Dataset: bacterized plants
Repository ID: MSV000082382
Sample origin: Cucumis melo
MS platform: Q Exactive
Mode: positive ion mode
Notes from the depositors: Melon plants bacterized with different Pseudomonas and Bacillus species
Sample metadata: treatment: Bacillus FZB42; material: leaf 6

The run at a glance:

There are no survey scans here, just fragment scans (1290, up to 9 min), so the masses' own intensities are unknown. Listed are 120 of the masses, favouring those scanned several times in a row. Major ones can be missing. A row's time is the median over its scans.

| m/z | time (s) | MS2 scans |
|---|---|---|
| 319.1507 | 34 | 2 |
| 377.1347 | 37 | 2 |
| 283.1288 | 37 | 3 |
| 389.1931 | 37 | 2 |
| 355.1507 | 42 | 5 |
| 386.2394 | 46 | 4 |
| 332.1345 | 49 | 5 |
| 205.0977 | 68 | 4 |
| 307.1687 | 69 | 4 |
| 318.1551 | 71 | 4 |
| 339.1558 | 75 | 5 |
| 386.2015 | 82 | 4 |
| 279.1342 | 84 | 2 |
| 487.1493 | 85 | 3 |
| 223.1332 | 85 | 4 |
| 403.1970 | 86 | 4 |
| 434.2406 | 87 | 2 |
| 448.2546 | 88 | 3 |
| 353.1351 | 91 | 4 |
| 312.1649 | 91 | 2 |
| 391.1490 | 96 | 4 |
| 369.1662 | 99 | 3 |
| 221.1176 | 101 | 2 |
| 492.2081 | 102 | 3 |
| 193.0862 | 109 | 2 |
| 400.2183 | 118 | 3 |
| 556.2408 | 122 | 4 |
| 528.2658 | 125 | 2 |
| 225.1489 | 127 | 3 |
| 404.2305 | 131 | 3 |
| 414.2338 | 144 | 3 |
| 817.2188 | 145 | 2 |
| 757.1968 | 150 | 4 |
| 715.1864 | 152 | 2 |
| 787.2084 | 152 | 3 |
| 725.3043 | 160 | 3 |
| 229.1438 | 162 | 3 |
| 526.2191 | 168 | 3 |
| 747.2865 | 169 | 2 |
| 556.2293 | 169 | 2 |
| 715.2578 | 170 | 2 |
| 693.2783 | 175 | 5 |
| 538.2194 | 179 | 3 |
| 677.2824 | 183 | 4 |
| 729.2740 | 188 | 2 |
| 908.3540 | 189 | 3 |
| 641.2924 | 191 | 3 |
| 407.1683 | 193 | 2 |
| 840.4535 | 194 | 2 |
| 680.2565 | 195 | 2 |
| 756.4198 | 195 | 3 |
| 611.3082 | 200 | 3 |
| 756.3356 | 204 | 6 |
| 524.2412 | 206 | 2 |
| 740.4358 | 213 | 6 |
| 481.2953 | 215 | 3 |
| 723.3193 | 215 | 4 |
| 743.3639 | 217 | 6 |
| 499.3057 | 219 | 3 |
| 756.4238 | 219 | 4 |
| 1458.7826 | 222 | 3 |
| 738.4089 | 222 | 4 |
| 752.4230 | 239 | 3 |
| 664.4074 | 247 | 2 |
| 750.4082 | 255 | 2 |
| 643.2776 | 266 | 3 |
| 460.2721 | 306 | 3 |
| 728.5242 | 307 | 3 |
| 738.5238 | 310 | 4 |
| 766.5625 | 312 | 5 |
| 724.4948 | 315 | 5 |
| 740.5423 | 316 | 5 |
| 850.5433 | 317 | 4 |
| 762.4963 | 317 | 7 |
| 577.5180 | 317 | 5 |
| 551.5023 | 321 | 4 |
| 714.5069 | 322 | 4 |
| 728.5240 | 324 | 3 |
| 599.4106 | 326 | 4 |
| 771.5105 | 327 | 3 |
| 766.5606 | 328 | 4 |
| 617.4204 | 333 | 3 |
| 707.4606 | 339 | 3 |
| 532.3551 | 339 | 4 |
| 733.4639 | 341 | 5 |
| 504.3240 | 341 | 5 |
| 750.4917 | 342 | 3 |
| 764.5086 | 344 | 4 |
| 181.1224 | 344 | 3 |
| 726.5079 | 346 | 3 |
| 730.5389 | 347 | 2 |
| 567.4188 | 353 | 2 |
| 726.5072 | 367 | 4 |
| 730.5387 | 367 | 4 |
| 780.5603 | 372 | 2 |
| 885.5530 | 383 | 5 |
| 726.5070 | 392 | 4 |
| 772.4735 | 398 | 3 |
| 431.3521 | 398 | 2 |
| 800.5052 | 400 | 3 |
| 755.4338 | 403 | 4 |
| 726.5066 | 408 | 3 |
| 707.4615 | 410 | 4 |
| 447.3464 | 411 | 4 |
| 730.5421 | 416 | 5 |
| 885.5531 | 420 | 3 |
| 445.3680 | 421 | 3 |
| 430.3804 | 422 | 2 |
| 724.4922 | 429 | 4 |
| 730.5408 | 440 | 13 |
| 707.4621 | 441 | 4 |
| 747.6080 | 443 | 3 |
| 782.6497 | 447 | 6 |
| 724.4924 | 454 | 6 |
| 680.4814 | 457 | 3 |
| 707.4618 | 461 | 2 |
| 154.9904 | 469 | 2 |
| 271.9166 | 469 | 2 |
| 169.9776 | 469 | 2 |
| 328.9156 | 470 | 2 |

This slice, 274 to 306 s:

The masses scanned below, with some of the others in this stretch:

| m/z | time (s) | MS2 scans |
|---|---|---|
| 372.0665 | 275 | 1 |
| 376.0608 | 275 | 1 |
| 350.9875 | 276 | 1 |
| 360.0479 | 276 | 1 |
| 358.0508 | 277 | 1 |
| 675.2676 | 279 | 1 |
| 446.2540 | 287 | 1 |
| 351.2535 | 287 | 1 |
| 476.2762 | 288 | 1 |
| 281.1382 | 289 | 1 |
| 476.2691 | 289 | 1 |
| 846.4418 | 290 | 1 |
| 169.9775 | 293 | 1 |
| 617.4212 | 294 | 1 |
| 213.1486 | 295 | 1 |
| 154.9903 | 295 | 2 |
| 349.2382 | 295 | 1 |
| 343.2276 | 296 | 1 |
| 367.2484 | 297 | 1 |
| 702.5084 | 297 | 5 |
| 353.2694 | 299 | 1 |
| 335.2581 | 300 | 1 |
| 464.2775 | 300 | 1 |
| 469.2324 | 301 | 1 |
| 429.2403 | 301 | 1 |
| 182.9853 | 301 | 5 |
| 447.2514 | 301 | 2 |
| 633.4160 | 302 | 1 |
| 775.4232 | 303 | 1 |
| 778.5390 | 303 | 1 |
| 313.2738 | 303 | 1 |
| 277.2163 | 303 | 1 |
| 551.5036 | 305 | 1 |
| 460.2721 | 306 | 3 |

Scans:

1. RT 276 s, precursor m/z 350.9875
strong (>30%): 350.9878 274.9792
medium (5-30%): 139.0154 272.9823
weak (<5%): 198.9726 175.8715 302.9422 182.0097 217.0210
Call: Reads as inorganic or metal-containing ion. (p = 0.80)

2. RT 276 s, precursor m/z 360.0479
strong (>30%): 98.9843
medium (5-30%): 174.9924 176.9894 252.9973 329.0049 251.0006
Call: Best ion formula, uncertain: C10H24Cl3NO4P+. (p = 0.73) Class: Organic phosphoric acids and derivatives. The selected precursor is its M+2 isotope peak.

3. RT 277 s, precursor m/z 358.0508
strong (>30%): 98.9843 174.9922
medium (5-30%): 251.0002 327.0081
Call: Best ion formula, uncertain: C10H24Cl3NO4P+. (p = 0.78). Class: Organic phosphoric acids and derivatives.
Ranked candidates for C10H20Cl3O4P [M+NH4]+: CC(CCl)OP(=O)(OC(C)CCl)OC(C)CCCl (in silico) 0.06; O=P(OCCCCl)(OCCCCl)OCCCCCl (in silico) 0.05; CCC(Cl)COP(=O)(OCC(C)Cl)OCC(C)Cl (in silico) 0.05; not listed 0.84
Assigned peaks: m/z 327.0081 C9H19Cl3O4P+ (loss of CH5N)

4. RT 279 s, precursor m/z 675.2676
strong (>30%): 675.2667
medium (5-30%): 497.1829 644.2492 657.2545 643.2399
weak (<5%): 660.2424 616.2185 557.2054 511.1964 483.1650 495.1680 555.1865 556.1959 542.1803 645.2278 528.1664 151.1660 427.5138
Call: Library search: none. Ranked ion formulas (unconfirmed): C32H40FN4O11+, score 0.85; C35H39N4O10+, score 0.15. Top candidate: [M+H]+ of C32H39FN4O11. Under C32H40FN4O11+: peaks explained: 657.2545 C32H38FN4O10+, 643.2399 C31H36FN4O10+, 616.2185 C31H35FNO11+. Losses from the precursor: CH4O to 643.2399.

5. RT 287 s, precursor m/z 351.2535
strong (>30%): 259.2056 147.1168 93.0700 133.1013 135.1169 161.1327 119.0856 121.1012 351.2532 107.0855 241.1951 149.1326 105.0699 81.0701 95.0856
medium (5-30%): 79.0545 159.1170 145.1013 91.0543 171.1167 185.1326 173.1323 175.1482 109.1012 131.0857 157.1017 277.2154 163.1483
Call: Likely formula C21H34O4 ([M+H]+, ion C21H35O4+). (p = 0.93).
Assigned peaks: m/z 79.0545 C6H7+; m/z 81.0701 C6H9+; m/z 91.0543 C7H7+; m/z 93.0700 C7H9+; m/z 95.0856 C7H11+; m/z 105.0699 C8H9+; m/z 107.0855 C8H11+; m/z 109.1012 C8H13+; m/z 119.0856 C9H11+; m/z 121.1012 C9H13+; m/z 131.0857 C10H11+; m/z 133.1013 C10H13+; m/z 135.1169 C10H15+; m/z 145.1013 C11H13+; m/z 147.1168 C11H15+; m/z 149.1326 C11H17+; m/z 157.1017 C12H13+; m/z 159.1170 C12H15+; m/z 161.1327 C12H17+; m/z 163.1483 C12H19+; m/z 171.1167 C13H15+; m/z 173.1323 C13H17+; m/z 175.1482 C13H19+; m/z 185.1326 C14H17+; m/z 241.1951 C18H25+; m/z 259.2056 C18H27O+ (loss of C3H8O3); m/z 277.2154 C18H29O2+ (loss of C3H6O2); m/z 351.2532 C21H35O4+ (precursor)

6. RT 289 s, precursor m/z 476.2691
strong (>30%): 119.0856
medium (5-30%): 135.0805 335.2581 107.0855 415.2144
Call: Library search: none. Ranked ion formulas (unconfirmed): C23H42NO7S+, score 0.41. Small ions: 135.0805 C9H11O+, 119.0856 C9H11+, 107.0855 C8H11+.

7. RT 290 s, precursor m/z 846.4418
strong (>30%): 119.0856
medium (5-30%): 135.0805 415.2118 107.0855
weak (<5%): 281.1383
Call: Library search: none. No formula scored well. Small ions: 135.0805 C9H11O+, 119.0856 C9H11+, 107.0855 C8H11+.

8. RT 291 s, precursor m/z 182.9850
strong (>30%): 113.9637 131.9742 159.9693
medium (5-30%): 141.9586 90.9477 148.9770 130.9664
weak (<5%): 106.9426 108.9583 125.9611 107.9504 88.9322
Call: Reads as inorganic or metal-containing ion. (p = 0.80)

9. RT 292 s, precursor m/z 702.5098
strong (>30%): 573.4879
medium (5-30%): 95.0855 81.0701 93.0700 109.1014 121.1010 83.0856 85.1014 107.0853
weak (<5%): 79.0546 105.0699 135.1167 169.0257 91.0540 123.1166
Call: The ion is C38H73NO8P+. (p = 0.99). Class: Glycerophospholipids.
Assigned peaks: m/z 79.0546 C6H7+; m/z 81.0701 C6H9+; m/z 83.0856 C6H11+; m/z 85.1014 C6H13+; m/z 93.0700 C7H9+; m/z 95.0855 C7H11+; m/z 107.0853 C8H11+; m/z 109.1014 C8H13+; m/z 121.1010 C9H13+; m/z 573.4879 C37H65O4+

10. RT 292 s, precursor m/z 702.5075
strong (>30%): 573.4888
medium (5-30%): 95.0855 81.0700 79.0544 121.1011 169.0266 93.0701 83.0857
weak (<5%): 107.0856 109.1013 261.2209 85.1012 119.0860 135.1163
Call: The ion is C38H73NO8P+. (p = 0.99). Class: Glycerophospholipids.
Assigned peaks: m/z 79.0544 C6H7+; m/z 81.0700 C6H9+; m/z 83.0857 C6H11+; m/z 93.0701 C7H9+; m/z 95.0855 C7H11+; m/z 107.0856 C8H11+; m/z 109.1013 C8H13+; m/z 121.1011 C9H13+; m/z 169.0266 C4H10O5P+; m/z 261.2209 C18H29O+; m/z 573.4888 C37H65O4+

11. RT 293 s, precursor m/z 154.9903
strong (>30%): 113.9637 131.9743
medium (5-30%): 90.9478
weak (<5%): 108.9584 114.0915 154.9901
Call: Reads as inorganic or metal-containing ion. (p = 0.80)

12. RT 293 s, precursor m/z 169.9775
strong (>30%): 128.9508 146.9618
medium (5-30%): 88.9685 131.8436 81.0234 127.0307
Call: Reads as inorganic or metal-containing ion. (p = 0.80)

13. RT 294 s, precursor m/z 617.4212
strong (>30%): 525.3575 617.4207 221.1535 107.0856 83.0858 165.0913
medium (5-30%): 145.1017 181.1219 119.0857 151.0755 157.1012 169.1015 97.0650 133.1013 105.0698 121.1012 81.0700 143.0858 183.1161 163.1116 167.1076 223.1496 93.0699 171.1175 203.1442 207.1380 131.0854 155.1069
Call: Likely formula C40H56O5 ([M+H]+, ion C40H57O5+). (p = 0.84).
Assigned peaks: m/z 81.0700 C6H9+; m/z 83.0858 C6H11+; m/z 93.0699 C7H9+; m/z 97.0650 C6H9O+; m/z 105.0698 C8H9+; m/z 107.0856 C8H11+; m/z 119.0857 C9H11+; m/z 121.1012 C9H13+; m/z 131.0854 C10H11+; m/z 133.1013 C10H13+; m/z 143.0858 C11H11+; m/z 145.1017 C11H13+; m/z 151.0755 C9H11O2+; m/z 155.1069 C9H15O2+; m/z 157.1012 C12H13+; m/z 163.1116 C11H15O+; m/z 165.0913 C10H13O2+; m/z 167.1076 C10H15O2+; m/z 169.1015 C13H13+; m/z 171.1175 C13H15+; m/z 181.1219 C11H17O2+; m/z 183.1161 C14H15+; m/z 207.1380 C13H19O2+; m/z 221.1535 C14H21O2+; m/z 525.3575 C33H49O5+ (loss of C7H8); m/z 617.4207 C40H57O5+ (precursor)

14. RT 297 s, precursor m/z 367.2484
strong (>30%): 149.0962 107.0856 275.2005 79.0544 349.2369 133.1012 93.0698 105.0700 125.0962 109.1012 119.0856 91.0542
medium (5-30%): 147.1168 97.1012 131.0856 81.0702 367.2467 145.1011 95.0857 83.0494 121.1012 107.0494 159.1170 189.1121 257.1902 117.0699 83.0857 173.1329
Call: A weak lead: MG 18:4;O, C21H34O5, [M+H]+. (p = 0.71).
Assigned peaks: m/z 79.0544 C6H7+; m/z 81.0702 C6H9+; m/z 83.0494 C5H7O+; m/z 83.0857 C6H11+; m/z 91.0542 C7H7+; m/z 93.0698 C7H9+; m/z 95.0857 C7H11+; m/z 97.1012 C7H13+; m/z 105.0700 C8H9+; m/z 107.0494 C7H7O+; m/z 107.0856 C8H11+; m/z 109.1012 C8H13+; m/z 117.0699 C9H9+; m/z 119.0856 C9H11+; m/z 121.1012 C9H13+; m/z 125.0962 C8H13O+; m/z 131.0856 C10H11+; m/z 133.1012 C10H13+; m/z 145.1011 C11H13+; m/z 147.1168 C11H15+; m/z 149.0962 C10H13O+; m/z 159.1170 C12H15+; m/z 173.1329 C13H17+; m/z 189.1121 C9H17O4+; m/z 257.1902 C18H25O+; m/z 275.2005 C18H27O2+ (loss of C3H8O3); m/z 349.2369 C21H33O4+ (loss of H2O); m/z 367.2467 C21H35O5+ (precursor)

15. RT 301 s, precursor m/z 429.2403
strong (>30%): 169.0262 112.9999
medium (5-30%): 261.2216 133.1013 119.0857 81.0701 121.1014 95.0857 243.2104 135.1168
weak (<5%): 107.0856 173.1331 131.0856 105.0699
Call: Best ion formula, uncertain: C22H38O6P+. Another ion of the same compound would help confirm this. (p = 0.76).
Assigned peaks: m/z 81.0701 C6H9+; m/z 95.0857 C7H11+; m/z 112.9999 CH6O4P+; m/z 119.0857 C9H11+; m/z 121.1014 C9H13+; m/z 133.1013 C10H13+; m/z 135.1168 C10H15+; m/z 169.0262 C4H10O5P+; m/z 243.2104 C18H27+; m/z 261.2216 C18H29O+

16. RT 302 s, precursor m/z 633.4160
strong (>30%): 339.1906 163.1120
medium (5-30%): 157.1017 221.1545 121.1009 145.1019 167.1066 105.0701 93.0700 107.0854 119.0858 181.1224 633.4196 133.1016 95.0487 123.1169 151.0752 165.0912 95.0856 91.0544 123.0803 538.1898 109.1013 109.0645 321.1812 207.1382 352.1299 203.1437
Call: Best ion formula, uncertain: C40H57O6+. (p = 0.57).
Assigned peaks: m/z 91.0544 C7H7+; m/z 93.0700 C7H9+; m/z 95.0487 C6H7O+; m/z 95.0856 C7H11+; m/z 105.0701 C8H9+; m/z 107.0854 C8H11+; m/z 109.0645 C7H9O+; m/z 109.1013 C8H13+; m/z 119.0858 C9H11+; m/z 121.1009 C9H13+; m/z 123.0803 C8H11O+; m/z 123.1169 C9H15+; m/z 133.1016 C10H13+; m/z 145.1019 C11H13+; m/z 151.0752 C9H11O2+; m/z 157.1017 C12H13+; m/z 163.1120 C11H15O+; m/z 165.0912 C10H13O2+; m/z 167.1066 C10H15O2+; m/z 181.1224 C11H17O2+; m/z 203.1437 C14H19O+; m/z 207.1382 C13H19O2+; m/z 221.1545 C14H21O2+; m/z 633.4196 C40H57O6+ (precursor)

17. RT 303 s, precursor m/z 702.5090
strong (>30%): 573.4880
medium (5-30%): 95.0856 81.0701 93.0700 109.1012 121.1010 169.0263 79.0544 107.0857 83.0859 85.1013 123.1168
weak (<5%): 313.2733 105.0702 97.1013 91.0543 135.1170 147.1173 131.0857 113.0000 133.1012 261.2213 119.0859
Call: The ion is C38H73NO8P+. (p = 0.99). Class: Glycerophospholipids.
Assigned peaks: m/z 79.0544 C6H7+; m/z 81.0701 C6H9+; m/z 83.0859 C6H11+; m/z 85.1013 C6H13+; m/z 93.0700 C7H9+; m/z 95.0856 C7H11+; m/z 97.1013 C7H13+; m/z 105.0702 C8H9+; m/z 107.0857 C8H11+; m/z 109.1012 C8H13+; m/z 121.1010 C9H13+; m/z 123.1168 C9H15+; m/z 169.0263 C4H10O5P+; m/z 313.2733 C19H37O3+; m/z 573.4880 C37H65O4+

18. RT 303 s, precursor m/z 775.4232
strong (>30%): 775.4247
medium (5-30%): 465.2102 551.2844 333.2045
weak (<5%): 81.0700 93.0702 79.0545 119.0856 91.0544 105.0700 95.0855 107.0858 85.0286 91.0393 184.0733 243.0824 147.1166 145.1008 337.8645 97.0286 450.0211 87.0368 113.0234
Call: Best ion formula, uncertain: C40H64NaO13+. (p = 0.51).
Assigned peaks: m/z 79.0545 C6H7+; m/z 81.0700 C6H9+; m/z 85.0286 C4H5O2+; m/z 91.0393 C3H7O3+; m/z 91.0544 C7H7+; m/z 93.0702 C7H9+; m/z 95.0855 C7H11+; m/z 97.0286 C5H5O2+; m/z 105.0700 C8H9+; m/z 107.0858 C8H11+; m/z 113.0234 C5H5O3+; m/z 119.0856 C9H11+; m/z 145.1008 C11H13+; m/z 147.1166 C11H15+; m/z 333.2045 C18H30NaO4+; m/z 775.4247 C40H64NaO13+ (precursor)

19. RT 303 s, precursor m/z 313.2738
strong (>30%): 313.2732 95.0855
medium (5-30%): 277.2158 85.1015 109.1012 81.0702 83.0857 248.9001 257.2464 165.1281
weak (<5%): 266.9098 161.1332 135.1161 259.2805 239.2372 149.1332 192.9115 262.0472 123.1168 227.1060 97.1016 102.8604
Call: Probably MG 16:0, C19H38O4, as [M+H-H2O]+. (p = 0.80).
Assigned peaks: m/z 81.0702 C6H9+; m/z 83.0857 C6H11+; m/z 85.1015 C6H13+; m/z 95.0855 C7H11+; m/z 97.1016 C7H13+; m/z 109.1012 C8H13+; m/z 123.1168 C9H15+; m/z 135.1161 C10H15+; m/z 149.1332 C11H17+; m/z 161.1332 C12H17+; m/z 165.1281 C11H17O+; m/z 239.2372 C16H31O+ (loss of C3H6O2); m/z 313.2732 C19H37O3+ (precursor)

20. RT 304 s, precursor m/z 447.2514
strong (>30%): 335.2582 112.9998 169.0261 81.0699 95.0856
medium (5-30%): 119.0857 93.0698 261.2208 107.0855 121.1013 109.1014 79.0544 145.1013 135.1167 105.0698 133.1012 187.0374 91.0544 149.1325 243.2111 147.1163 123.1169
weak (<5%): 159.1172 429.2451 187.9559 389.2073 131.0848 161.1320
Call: Likely formula C22H39O7P ([M+H]+, ion C22H40O7P+). (p = 0.97). Class: Glycerophospholipids.
Ranked candidates for C22H39O7P [M+H]+: CCC=CCC=CCC=CCCCCCCCC(=O)OCC(O)COP(=O)(O)OC (in silico) 0.11; CCC=CCC=CCC=CCCCCCCCC(=O)OC(CO)COP(=O)(O)OC (in silico) 0.04; not listed 0.85
Assigned peaks: m/z 79.0544 C6H7+; m/z 81.0699 C6H9+; m/z 91.0544 C7H7+; m/z 93.0698 C7H9+; m/z 95.0856 C7H11+; m/z 105.0698 C8H9+; m/z 107.0855 C8H11+; m/z 109.1014 C8H13+; m/z 112.9998 CH6O4P+; m/z 119.0857 C9H11+; m/z 121.1013 C9H13+; m/z 123.1169 C9H15+; m/z 131.0848 C10H11+; m/z 133.1012 C10H13+; m/z 135.1167 C10H15+; m/z 145.1013 C11H13+; m/z 147.1163 C11H15+; m/z 149.1325 C11H17+; m/z 159.1172 C12H15+; m/z 161.1320 C12H17+; m/z 169.0261 C4H10O5P+; m/z 187.0374 C4H12O6P+; m/z 243.2111 C18H27+; m/z 261.2208 C18H29O+; m/z 335.2582 C21H35O3+; m/z 389.2073 C19H34O6P+ (loss of C3H6O)

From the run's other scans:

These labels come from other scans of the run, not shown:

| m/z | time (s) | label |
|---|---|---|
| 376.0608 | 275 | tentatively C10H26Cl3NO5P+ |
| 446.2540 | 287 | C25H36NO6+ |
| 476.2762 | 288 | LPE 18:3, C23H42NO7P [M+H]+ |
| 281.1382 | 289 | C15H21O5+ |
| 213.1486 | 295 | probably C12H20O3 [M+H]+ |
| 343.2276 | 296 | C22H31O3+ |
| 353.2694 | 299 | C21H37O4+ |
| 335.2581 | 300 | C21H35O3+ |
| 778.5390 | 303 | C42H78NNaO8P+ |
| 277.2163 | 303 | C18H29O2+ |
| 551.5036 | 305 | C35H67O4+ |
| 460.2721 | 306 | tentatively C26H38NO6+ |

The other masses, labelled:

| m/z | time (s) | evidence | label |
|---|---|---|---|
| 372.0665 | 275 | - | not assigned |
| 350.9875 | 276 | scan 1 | probably an inorganic or metal-containing ion |
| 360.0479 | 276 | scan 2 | perhaps an isotope peak of C10H24Cl3NO4P+ |
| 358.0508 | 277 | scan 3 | tentatively C10H24Cl3NO4P+ |
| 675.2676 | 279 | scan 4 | not assigned |
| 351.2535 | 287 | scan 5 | probably C21H34O4 [M+H]+ |
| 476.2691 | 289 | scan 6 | not assigned |
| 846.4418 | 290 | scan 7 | not assigned |
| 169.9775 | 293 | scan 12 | probably an inorganic or metal-containing ion |
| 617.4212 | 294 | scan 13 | probably C40H56O5 [M+H]+ |
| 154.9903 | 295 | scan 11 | probably an inorganic or metal-containing ion |
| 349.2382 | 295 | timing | probably [M+H-H2O]+ of the molecule that gives 367.2484 (tentatively MG 18:4;O) |
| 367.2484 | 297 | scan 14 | tentatively MG 18:4;O, C21H34O5 [M+H]+ |
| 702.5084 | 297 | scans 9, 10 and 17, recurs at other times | C38H73NO8P+ (perhaps background, or a peak's tail) |
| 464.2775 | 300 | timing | probably [M+NH4]+ of the molecule that gives 447.2514 (C22H39O7P) |
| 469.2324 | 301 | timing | probably [M+Na]+ of the molecule that gives 447.2514 (C22H39O7P) |
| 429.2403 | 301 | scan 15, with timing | probably [M+H-H2O]+ of the molecule that gives 447.2514 (C22H39O7P) |
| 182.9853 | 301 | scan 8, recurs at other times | probably an inorganic or metal-containing ion (perhaps background, or a peak's tail) |
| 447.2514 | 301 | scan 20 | probably C22H39O7P [M+H]+ |
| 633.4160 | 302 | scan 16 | tentatively C40H57O6+ |
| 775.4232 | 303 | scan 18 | tentatively C40H64NaO13+ |
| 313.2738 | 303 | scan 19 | likely MG 16:0, C19H38O4 [M+H-H2O]+ |

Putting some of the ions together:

- At 297 s, 2 masses probably come from one molecule, tentatively MG 18:4;O (C21H34O5): 367.2484 [M+H]+ and 349.2382 [M+H-H2O]+.
- At 301 s, 4 masses probably come from one molecule, C22H39O7P: 447.2514 [M+H]+, 469.2324 [M+Na]+, 464.2775 [M+NH4]+ and 429.2403 [M+H-H2O]+.